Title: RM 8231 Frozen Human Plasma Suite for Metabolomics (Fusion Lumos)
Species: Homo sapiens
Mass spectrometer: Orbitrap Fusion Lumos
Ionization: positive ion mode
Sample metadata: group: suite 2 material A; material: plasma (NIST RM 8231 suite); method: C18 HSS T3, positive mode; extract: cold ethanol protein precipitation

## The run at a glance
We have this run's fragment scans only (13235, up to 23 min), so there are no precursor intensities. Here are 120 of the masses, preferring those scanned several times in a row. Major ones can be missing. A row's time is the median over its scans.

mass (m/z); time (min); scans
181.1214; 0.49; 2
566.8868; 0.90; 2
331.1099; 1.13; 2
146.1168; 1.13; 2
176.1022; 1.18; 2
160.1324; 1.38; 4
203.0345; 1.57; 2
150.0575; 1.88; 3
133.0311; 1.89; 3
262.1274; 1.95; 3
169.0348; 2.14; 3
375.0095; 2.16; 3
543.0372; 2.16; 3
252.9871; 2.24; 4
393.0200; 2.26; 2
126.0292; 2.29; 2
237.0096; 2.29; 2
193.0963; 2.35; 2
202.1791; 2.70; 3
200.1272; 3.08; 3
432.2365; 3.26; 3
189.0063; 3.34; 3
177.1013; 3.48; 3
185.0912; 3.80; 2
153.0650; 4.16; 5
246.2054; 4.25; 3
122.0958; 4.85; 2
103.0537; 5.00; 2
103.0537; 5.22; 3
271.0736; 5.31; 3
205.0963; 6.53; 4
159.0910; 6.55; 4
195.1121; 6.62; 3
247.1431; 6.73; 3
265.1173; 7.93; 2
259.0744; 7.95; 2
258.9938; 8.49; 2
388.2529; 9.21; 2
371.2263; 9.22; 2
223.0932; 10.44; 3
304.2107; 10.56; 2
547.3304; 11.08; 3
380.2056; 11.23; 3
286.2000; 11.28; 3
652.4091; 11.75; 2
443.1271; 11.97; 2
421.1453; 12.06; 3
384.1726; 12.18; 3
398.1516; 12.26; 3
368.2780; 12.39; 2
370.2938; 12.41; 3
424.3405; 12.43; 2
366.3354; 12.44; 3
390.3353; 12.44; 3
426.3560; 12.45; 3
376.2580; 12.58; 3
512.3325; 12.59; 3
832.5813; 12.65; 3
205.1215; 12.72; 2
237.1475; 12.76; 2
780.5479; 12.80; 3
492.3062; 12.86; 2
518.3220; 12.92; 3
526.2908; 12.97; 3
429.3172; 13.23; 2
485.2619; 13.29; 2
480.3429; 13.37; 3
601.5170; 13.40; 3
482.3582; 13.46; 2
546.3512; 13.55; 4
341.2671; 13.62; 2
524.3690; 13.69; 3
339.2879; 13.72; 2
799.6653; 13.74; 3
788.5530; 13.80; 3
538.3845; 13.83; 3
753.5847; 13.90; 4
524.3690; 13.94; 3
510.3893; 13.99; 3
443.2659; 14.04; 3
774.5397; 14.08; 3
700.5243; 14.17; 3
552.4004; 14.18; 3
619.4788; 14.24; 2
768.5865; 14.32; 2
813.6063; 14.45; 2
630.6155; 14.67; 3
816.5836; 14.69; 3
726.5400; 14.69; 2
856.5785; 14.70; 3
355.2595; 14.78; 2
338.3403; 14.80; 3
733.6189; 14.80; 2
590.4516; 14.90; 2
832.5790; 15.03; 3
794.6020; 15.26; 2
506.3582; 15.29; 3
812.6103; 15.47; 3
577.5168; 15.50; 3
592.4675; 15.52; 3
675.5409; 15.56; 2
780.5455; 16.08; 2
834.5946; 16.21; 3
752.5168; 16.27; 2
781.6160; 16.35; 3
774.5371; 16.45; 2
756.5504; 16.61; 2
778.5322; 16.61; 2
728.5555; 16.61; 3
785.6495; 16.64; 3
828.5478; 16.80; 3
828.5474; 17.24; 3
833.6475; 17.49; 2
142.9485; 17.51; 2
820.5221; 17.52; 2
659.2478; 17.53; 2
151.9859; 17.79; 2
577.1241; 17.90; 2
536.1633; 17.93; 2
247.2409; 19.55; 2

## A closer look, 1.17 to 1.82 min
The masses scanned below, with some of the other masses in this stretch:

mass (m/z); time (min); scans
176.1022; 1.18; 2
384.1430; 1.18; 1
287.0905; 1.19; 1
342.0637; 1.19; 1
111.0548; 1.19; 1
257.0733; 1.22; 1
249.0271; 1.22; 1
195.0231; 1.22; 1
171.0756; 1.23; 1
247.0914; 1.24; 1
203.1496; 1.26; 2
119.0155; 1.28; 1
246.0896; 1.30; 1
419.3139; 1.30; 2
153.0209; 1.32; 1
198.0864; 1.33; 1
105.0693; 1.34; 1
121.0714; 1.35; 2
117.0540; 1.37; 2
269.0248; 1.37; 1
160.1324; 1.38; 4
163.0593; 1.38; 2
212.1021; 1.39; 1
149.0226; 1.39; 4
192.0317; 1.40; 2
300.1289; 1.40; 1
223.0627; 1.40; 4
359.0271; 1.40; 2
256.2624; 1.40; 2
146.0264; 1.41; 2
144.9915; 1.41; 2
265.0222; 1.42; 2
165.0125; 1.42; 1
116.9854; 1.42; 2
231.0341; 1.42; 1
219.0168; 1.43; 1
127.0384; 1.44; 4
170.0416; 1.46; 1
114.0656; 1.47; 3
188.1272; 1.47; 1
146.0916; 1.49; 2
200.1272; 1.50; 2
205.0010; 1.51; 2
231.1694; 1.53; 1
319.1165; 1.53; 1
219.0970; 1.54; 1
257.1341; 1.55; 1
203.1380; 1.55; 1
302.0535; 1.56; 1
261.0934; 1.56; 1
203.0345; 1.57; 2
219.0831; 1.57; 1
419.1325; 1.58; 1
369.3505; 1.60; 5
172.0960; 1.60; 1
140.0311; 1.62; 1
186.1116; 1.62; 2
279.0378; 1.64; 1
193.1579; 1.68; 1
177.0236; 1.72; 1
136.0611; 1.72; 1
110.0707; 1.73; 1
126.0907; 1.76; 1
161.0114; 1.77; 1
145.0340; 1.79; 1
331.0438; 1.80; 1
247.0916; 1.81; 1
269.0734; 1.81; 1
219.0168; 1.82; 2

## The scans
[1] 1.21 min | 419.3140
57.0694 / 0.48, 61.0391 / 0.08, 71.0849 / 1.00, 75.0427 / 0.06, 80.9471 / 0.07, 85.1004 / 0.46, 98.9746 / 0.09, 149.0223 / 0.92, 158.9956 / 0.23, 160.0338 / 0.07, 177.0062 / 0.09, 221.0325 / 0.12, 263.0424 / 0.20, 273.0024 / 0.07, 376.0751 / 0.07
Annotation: Ion formula probably C26H43O4+. This spectrum alone may not be enough to confirm it.
Annotated peaks:
57.0694: C4H9+
71.0849: C5H11+
75.0427: C3H7O2+
85.1004: C6H13+
149.0223: C8H5O3+

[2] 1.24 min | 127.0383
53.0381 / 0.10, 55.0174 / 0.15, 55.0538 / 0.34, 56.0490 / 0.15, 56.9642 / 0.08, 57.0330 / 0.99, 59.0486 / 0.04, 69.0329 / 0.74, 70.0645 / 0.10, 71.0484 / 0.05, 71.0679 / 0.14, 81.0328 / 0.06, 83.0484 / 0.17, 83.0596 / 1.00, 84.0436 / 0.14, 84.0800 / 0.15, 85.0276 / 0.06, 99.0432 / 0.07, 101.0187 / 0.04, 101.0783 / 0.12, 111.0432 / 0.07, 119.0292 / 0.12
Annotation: Mass differences fit CO2 to 83.0484, C2H2O3 to 53.0381. By mass alone: 111.0432 C6H7O2+, 99.0432 C5H7O2+, 85.0276 C4H5O2+, 83.0484 C5H7O+, 81.0328 C5H5O+, 69.0329 C4H5O+, 57.0330 C3H5O+, 55.0538 C4H7+, 55.0174 C3H3O+, 53.0381 C4H5+. No formula scored well. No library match.

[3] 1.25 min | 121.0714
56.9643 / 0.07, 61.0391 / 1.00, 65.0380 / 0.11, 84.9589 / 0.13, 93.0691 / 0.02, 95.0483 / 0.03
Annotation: Ion formula C2H9N4O2+; adduct and structure open. A better scan would help confirm this.

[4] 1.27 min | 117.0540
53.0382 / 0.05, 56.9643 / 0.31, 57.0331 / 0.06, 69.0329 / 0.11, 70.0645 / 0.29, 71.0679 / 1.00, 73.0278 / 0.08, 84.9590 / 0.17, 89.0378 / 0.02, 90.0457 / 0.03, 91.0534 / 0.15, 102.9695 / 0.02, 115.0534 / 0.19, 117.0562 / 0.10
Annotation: By mass alone: 73.0278 C3H5O2+, 69.0329 C4H5O+, 57.0331 C3H5O+. No formula scored well. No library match.

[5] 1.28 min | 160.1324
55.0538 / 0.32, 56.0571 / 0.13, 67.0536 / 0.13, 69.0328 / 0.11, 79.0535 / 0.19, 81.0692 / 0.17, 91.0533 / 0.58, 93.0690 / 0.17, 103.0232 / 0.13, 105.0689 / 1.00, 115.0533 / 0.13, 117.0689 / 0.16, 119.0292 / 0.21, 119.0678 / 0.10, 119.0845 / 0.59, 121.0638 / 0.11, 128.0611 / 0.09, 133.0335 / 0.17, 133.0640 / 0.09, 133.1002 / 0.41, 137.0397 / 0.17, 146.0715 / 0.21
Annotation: Ion formula probably C8H18NO2+. Much of the strong signal is not assigned to this ion.

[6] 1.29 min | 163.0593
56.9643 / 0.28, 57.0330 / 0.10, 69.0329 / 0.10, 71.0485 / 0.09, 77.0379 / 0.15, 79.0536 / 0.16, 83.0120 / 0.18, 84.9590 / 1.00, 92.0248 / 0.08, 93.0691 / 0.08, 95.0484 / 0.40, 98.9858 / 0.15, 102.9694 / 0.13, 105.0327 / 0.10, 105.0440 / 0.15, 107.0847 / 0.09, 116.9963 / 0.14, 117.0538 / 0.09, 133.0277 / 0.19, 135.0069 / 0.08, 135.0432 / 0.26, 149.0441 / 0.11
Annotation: Ion formula probably C6H11O5+. Much of the strong signal is not assigned to this ion.

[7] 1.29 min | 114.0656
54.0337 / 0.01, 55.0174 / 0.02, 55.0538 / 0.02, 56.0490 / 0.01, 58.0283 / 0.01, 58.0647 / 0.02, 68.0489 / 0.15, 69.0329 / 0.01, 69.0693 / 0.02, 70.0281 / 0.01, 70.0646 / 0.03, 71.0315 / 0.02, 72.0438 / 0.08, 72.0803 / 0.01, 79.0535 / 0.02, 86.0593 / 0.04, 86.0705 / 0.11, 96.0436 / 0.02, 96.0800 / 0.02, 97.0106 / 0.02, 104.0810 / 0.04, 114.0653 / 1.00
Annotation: Likely formula C4H7N3O ([M+H]+, ion C4H8N3O+).

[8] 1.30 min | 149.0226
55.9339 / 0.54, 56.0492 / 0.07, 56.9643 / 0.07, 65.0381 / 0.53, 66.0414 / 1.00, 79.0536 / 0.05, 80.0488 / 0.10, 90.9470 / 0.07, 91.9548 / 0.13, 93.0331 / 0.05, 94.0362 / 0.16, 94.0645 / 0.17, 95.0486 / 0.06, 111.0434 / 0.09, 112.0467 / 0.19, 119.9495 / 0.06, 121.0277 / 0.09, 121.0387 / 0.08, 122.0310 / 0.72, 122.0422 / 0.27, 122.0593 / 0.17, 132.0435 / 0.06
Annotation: Ion formula probably C8H5O3+. A better scan would help confirm this. Much of the strong signal is not assigned to this ion.

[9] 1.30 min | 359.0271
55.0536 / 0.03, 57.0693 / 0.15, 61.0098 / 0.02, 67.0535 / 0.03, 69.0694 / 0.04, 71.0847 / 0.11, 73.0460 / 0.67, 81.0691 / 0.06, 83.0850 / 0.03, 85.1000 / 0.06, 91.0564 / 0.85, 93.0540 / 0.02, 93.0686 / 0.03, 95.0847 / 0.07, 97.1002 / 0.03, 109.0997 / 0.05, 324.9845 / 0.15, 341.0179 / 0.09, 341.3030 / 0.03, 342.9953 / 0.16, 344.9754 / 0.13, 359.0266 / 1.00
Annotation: By mass alone: 95.0847 C7H11+, 85.1000 C6H13+, 81.0691 C6H9+, 71.0847 C5H11+, 57.0693 C4H9+. No formula scored well. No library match.

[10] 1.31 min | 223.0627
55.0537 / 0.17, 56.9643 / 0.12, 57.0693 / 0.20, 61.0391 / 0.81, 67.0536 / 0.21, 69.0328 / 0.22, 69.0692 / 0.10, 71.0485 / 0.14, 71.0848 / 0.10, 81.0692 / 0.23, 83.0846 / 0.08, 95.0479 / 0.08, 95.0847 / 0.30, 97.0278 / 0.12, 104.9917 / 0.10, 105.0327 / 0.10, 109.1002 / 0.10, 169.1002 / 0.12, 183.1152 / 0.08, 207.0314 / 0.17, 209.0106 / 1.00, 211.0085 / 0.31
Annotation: By mass alone: 95.0847 C7H11+, 83.0846 C6H11+, 81.0692 C6H9+, 71.0848 C5H11+, 71.0485 C4H7O+, 69.0692 C5H9+, 69.0328 C4H5O+, 67.0536 C5H7+, 57.0693 C4H9+, 55.0537 C4H7+. No formula scored well. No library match.

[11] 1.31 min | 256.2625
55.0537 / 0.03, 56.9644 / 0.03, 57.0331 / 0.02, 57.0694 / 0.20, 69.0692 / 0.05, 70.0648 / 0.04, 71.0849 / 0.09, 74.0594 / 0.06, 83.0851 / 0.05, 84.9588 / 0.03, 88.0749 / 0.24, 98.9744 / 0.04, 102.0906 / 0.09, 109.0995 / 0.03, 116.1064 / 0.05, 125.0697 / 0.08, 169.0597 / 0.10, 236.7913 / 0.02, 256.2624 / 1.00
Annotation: [M+H]+ of C16H33NO; probably Palmitamide, CCCCCCCCCCCCCCCC(N)=O or a near isomer. Likely class: Fatty Acyls.
Annotated peaks:
55.0537: C4H7+
57.0331: C3H5O+ (C13H29N lost)
57.0694: C4H9+ (C12H25NO lost)
69.0692: C5H9+ (C11H25NO lost)
70.0648: C4H8N+ (C12H26O lost)
71.0849: C5H11+ (C11H23NO lost)
74.0594: C3H8NO+ (C13H26 lost)
83.0851: C6H11+ (C10H23NO lost)
88.0749: C4H10NO+ (C12H24 lost)
102.0906: C5H12NO+ (C11H22 lost)
109.0995: C8H13+
116.1064: C6H14NO+ (C10H20 lost)
256.2624: C16H34NO+ precursor
Possible structures for C16H33NO [M+H]+ (probability):
Palmitamide, CCCCCCCCCCCCCCCC(N)=O (0.43)
not listed (0.57)

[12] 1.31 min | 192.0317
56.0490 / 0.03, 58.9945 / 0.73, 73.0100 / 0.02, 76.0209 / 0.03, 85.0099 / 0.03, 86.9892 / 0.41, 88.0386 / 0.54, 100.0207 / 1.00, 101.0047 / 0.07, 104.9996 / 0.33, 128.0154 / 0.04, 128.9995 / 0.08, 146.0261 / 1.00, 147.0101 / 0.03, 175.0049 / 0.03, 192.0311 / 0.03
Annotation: Tentatively 2-methyl-1,3-thiazolidine-2,4-dicarboxylic acid, CC1(C(=O)O)NC(C(=O)O)CS1 (C6H9NO4S, [M+H]+).
Annotated peaks:
58.9945: C2H3S+ (C4H7NO4 lost)
86.9892: C3H3OS+ (C3H7NO3 lost)
88.0386: C3H6NO2+ (C3H4O2S lost)
100.0207: C4H6NS+ (C2H4O4 lost)
101.0047: C4H5OS+ (C2H5NO3 lost)
104.9996: C3H5O2S+ (C3H5NO2 lost)
128.0154: C5H6NOS+ (CH2O2 + H2O lost)
128.9995: C5H5O2S+ (CH5NO2 lost)
146.0261: C5H8NO2S+ (CH2O2 lost)
192.0311: C6H10NO4S+ precursor
Possible structures for C6H9NO4S [M+H]+ (probability):
2-methyl-1,3-thiazolidine-2,4-dicarboxylic acid, CC1(C(=O)O)NC(C(=O)O)CS1 (0.61)
2-(carboxymethyl)-1,3-thiazolidine-4-carboxylic acid, O=C(O)CC1NC(C(=O)O)CS1 (0.06)
thiomorpholine-3,5-dicarboxylic acid, O=C(O)C1CSCC(C(=O)O)N1 (0.06)
thiomorpholine-2,5-dicarboxylic acid, O=C(O)C1CSC(C(=O)O)CN1 (0.05)
2-methyl-1,3-thiazolidine-2,5-dicarboxylic acid, CC1(C(=O)O)NCC(C(=O)O)S1 (0.04)
not listed (0.18)

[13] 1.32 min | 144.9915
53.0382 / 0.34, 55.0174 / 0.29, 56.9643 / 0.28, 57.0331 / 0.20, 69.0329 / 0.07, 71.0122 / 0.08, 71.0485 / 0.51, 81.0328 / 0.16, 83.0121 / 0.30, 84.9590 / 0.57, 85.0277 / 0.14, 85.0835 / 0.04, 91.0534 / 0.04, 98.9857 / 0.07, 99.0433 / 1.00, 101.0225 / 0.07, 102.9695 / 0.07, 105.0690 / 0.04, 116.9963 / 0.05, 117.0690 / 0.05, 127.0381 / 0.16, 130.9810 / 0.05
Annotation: By mass alone: 83.0121 C4H3O2+, 71.0122 C3H3O2+. No formula scored well. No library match.

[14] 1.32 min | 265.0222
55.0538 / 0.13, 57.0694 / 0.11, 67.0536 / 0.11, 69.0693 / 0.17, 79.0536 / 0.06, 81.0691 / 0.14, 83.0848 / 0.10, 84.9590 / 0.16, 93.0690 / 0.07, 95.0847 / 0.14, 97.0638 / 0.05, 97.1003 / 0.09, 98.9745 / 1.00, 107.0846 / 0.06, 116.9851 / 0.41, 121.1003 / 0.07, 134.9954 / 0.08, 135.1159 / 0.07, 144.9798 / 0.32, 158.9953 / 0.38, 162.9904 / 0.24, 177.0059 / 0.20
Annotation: Reads as calcium adduct ion (CaC7H13O8+). A better scan would help confirm this.

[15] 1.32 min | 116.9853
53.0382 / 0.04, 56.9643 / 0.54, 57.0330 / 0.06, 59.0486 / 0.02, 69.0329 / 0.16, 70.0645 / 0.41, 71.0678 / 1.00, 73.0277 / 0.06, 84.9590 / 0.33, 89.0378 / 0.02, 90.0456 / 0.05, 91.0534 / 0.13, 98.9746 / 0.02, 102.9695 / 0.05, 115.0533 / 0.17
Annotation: Reads as calcium adduct ion (CaC2H5O3+).

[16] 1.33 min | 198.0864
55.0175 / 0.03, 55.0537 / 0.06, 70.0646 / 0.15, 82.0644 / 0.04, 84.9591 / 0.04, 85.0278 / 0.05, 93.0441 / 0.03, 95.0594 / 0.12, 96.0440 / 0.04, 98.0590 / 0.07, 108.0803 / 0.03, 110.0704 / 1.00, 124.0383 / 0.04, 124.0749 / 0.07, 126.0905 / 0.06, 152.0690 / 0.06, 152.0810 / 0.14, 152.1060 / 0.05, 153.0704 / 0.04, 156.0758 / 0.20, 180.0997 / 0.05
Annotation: Likely N-Acetylhistidine, CC(=O)NC(Cc1cnc[nH]1)C(=O)O (C8H11N3O3, [M+H]+).
Annotated peaks:
55.0537: C4H7+ (C4H5N3O3 lost)
70.0646: C4H8N+ (C4H4N2O3 lost)
85.0278: C4H5O2+ (C4H7N3O lost)
95.0594: C5H7N2+ (C3H5NO3 lost)
98.0590: C5H8NO+ (C3H4N2O2 lost)
110.0704: C5H8N3+ histidine immonium
124.0749: C7H10NO+ (CH2N2O2 lost)
126.0905: C7H12NO+ (CN2O2 lost)
152.0810: C7H10N3O+ (CH2O2 lost)
156.0758: C6H10N3O2+ (C2H2O lost)
Possible structures for C8H11N3O3 [M+H]+ (probability):
N-Acetylhistidine, CC(=O)NC(Cc1cnc[nH]1)C(=O)O (0.77)
not listed (0.23)

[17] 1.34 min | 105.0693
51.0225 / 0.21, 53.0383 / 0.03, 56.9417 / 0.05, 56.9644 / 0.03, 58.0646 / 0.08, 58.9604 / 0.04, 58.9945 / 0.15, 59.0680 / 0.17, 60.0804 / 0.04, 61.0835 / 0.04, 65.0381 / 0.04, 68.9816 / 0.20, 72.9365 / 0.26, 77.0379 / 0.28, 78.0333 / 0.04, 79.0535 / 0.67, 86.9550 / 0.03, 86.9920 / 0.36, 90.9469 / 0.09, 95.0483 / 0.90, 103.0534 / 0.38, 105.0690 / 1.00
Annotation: Ion formula probably C8H9+.

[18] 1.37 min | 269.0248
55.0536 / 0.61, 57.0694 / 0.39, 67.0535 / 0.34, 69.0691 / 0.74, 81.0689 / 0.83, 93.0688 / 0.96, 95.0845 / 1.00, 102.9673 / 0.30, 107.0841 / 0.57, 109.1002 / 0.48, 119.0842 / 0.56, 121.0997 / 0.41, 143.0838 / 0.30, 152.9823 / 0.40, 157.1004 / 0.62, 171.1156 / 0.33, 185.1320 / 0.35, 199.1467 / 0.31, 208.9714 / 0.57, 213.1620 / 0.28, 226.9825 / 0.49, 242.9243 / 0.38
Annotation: By mass alone: 67.0535 C5H7+, 57.0694 C4H9+, 55.0536 C4H7+. No formula scored well. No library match.

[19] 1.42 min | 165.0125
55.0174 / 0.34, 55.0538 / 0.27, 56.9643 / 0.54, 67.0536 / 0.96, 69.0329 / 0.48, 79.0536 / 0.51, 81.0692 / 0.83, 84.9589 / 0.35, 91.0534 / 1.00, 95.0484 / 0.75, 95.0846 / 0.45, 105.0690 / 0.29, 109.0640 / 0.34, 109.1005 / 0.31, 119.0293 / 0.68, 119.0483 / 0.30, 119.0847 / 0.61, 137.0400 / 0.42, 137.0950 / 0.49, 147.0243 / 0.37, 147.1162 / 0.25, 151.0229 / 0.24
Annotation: No formula scored well. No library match.

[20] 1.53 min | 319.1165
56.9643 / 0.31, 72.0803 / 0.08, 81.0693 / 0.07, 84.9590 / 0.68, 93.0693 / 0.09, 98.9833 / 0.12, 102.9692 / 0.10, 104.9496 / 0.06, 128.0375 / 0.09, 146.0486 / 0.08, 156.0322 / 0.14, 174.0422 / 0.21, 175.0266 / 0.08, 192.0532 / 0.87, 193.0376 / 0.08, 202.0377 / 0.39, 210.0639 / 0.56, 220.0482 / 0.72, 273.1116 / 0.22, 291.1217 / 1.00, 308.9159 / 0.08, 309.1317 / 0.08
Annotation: Reads as calcium adduct ion (CaC11H23N2O6+).

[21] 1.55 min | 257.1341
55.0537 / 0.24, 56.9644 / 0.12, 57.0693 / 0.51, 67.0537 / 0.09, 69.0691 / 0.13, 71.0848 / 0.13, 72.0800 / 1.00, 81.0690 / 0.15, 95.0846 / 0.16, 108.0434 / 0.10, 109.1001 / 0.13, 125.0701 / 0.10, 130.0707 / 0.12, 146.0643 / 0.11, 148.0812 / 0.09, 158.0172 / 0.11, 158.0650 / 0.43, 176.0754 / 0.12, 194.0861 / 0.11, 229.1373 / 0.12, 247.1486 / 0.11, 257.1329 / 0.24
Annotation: By mass alone: 95.0846 C7H11+, 81.0690 C6H9+, 71.0848 C5H11+, 69.0691 C5H9+, 67.0537 C5H7+, 57.0693 C4H9+, 55.0537 C4H7+. No formula scored well. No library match.

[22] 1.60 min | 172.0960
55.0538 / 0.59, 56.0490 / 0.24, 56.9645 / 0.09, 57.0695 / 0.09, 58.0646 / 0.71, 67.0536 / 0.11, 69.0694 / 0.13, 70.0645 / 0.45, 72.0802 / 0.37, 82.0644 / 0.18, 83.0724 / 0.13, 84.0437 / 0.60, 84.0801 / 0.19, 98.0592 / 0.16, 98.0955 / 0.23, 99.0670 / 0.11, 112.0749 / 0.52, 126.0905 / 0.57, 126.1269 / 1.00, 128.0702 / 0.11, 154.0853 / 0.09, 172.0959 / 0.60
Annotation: Ion formula C8H14NO3+; adduct and structure open.
Annotated peaks:
55.0538: C4H7+ (C4H7NO3 lost)
56.0490: C3H6N+ (C5H8O3 lost)
57.0695: C4H9+ (C4H5NO3 lost)
58.0646: C3H8N+ (C5H6O3 lost)
67.0536: C5H7+ (C3H7NO3 lost)
69.0694: C5H9+ (C3H5NO3 lost)
70.0645: C4H8N+ (C4H6O3 lost)
72.0802: C4H10N+ (C4H4O3 lost)
82.0644: C5H8N+ (C3H6O3 lost)
84.0437: C4H6NO+ (C4H8O2 lost)
84.0801: C5H10N+ (C3H4O3 lost)
98.0592: C5H8NO+ (C3H6O2 lost)
98.0955: C6H12N+ (C2H2O3 lost)
112.0749: C6H10NO+ (C2H4O2 lost)
126.0905: C7H12NO+ (CH2O2 lost)
128.0702: C6H10NO2+ (C2H4O lost)
154.0853: C8H12NO2+ (H2O lost)
172.0959: C8H14NO3+ precursor

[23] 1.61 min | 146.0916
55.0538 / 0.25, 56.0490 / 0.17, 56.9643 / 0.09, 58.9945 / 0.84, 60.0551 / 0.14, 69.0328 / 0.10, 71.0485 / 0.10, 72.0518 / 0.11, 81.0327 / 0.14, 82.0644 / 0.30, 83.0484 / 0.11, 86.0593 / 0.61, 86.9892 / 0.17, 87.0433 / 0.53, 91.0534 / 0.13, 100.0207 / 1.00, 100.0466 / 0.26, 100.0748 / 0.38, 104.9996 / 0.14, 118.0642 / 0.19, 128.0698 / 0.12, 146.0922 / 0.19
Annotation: Likely formula C5H11N3O2 ([M+H]+, ion C5H12N3O2+).

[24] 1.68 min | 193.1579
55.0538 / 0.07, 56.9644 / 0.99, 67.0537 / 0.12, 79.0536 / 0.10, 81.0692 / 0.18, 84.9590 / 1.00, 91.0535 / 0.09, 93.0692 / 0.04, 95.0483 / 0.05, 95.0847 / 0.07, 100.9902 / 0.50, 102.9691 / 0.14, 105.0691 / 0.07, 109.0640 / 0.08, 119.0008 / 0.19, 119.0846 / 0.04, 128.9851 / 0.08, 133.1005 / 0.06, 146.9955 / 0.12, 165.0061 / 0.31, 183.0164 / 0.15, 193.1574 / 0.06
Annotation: Ion formula probably C13H21O+. This ion alone may not settle the call. Much of the strong signal is not assigned to this ion.

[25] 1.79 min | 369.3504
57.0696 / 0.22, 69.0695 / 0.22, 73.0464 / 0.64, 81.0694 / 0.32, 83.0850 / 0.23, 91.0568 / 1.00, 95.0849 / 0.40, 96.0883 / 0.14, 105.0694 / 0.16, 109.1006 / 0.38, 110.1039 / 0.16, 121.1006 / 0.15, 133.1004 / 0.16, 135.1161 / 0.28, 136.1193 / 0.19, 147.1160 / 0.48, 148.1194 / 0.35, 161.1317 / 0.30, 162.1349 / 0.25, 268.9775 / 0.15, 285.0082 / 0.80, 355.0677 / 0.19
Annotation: Ion formula C27H45+; adduct and structure open. A better scan would help confirm this.
Annotated peaks:
57.0696: C4H9+
69.0695: C5H9+
81.0694: C6H9+
83.0850: C6H11+
95.0849: C7H11+
105.0694: C8H9+
109.1006: C8H13+
121.1006: C9H13+
133.1004: C10H13+
135.1161: C10H15+
147.1160: C11H15+
161.1317: C12H17+
Possible structures (probability):
Cholestan-3-One, CC(C)CCCC(C)C1CCC2C3CCC4CC(=O)CCC4(C)C3CCC12C as [M+H-H2O]+ (0.16)
5-beta-cholestan-3-beta,6-beta-diol, CC(C)CCCC(C)C1CCC2C3CC(O)C4CC(O)CCC4(C)C3CCC12C as [M+H-2H2O]+ (0.06)
5beta-cholestane-3alpha,7alpha-diol, CC(C)CCCC(C)C1CCC2C3C(O)CC4CC(O)CCC4(C)C3CCC12C as [M+H-2H2O]+ (0.06)
5alpha-Hydroxycholesterol, CC(C)CCCC(C)C1CCC2C3CCC4(O)CC(O)CCC4(C)C3CCC12C as [M+H-2H2O]+ (0.05)
CC(C)CCCC(C)C1CCC2C3CCC4CC(O)CC(O)C4(C)C3CCC12C as [M+H-2H2O]+ (0.05)
not listed (0.62)

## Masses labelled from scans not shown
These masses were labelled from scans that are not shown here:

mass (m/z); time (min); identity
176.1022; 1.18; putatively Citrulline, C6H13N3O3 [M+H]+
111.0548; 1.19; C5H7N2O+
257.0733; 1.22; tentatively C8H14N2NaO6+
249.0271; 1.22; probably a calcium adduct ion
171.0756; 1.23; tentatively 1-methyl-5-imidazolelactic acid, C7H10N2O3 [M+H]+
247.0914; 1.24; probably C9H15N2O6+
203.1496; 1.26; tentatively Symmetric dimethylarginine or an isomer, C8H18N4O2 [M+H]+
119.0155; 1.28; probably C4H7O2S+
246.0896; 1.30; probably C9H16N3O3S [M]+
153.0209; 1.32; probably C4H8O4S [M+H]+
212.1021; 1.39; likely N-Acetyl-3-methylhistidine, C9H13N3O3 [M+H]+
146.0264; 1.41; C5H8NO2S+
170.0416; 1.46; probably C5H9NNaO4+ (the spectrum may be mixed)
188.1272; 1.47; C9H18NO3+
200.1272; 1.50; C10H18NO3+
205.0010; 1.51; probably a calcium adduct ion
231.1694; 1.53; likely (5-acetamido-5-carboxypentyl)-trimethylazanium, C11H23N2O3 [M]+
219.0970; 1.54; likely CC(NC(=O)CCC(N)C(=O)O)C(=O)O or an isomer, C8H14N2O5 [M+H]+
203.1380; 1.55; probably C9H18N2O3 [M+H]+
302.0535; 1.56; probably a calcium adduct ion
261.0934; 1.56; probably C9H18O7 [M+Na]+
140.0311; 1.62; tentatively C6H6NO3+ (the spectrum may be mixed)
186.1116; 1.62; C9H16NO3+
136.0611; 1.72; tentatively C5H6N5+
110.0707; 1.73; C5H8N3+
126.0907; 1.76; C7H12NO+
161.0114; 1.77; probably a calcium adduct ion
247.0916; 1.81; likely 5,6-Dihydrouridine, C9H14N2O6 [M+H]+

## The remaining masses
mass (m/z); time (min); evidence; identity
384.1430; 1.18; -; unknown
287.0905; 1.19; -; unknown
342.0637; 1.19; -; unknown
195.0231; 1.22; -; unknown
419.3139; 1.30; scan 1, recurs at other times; tentatively C26H43O4+ (perhaps background, or a peak's tail)
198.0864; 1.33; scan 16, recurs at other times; likely N-Acetylhistidine, C8H11N3O3 [M+H]+ (perhaps background, or a peak's tail)
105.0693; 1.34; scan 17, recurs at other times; tentatively C8H9+ (perhaps background, or a peak's tail)
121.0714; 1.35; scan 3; probably C2H9N4O2+
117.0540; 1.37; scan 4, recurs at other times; unknown (perhaps background, or a peak's tail)
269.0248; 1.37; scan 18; unknown
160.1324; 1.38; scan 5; tentatively C8H18NO2+ (the spectrum may be mixed)
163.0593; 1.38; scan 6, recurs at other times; tentatively C6H11O5+ (the spectrum may be mixed) (perhaps background, or a peak's tail)
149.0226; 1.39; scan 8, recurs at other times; tentatively C8H5O3+ (the spectrum may be mixed) (perhaps background, or a peak's tail)
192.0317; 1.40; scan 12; tentatively 2-methyl-1,3-thiazolidine-2,4-dicarboxylic acid, C6H9NO4S [M+H]+
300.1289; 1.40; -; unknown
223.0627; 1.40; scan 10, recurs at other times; unknown (perhaps background, or a peak's tail)
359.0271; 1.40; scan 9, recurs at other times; unknown (perhaps background, or a peak's tail)
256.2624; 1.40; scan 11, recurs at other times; likely Palmitamide or an isomer, C16H33NO [M+H]+, usually a lab contaminant (perhaps background, or a peak's tail)
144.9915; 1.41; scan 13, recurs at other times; unknown (perhaps background, or a peak's tail)
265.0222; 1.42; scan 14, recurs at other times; probably a calcium adduct ion (perhaps background, or a peak's tail)
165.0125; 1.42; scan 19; unknown
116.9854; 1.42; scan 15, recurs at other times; probably a calcium adduct ion (perhaps background, or a peak's tail)
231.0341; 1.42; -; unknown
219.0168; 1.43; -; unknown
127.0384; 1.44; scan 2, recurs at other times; unknown (perhaps background, or a peak's tail)
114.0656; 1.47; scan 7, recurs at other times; probably C4H7N3O [M+H]+ (perhaps background, or a peak's tail)
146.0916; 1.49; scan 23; probably C5H11N3O2 [M+H]+
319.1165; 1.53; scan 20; probably a calcium adduct ion
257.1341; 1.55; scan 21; unknown
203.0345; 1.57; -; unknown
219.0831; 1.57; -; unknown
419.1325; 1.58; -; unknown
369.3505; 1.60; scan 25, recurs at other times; probably C27H45+ (perhaps background, or a peak's tail)
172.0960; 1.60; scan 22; C8H14NO3+
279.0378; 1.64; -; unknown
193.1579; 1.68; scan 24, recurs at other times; tentatively C13H21O+ (the spectrum may be mixed) (perhaps background, or a peak's tail)
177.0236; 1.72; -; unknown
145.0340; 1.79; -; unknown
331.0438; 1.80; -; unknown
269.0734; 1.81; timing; probably [M+Na]+ of the molecule that gives 247.0916 (likely 5,6-Dihydrouridine)
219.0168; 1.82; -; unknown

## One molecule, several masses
- At 1.81 min, 2 masses probably come from one molecule, likely 5,6-Dihydrouridine (C9H14N2O6): 247.0916 [M+H]+ and 269.0734 [M+Na]+.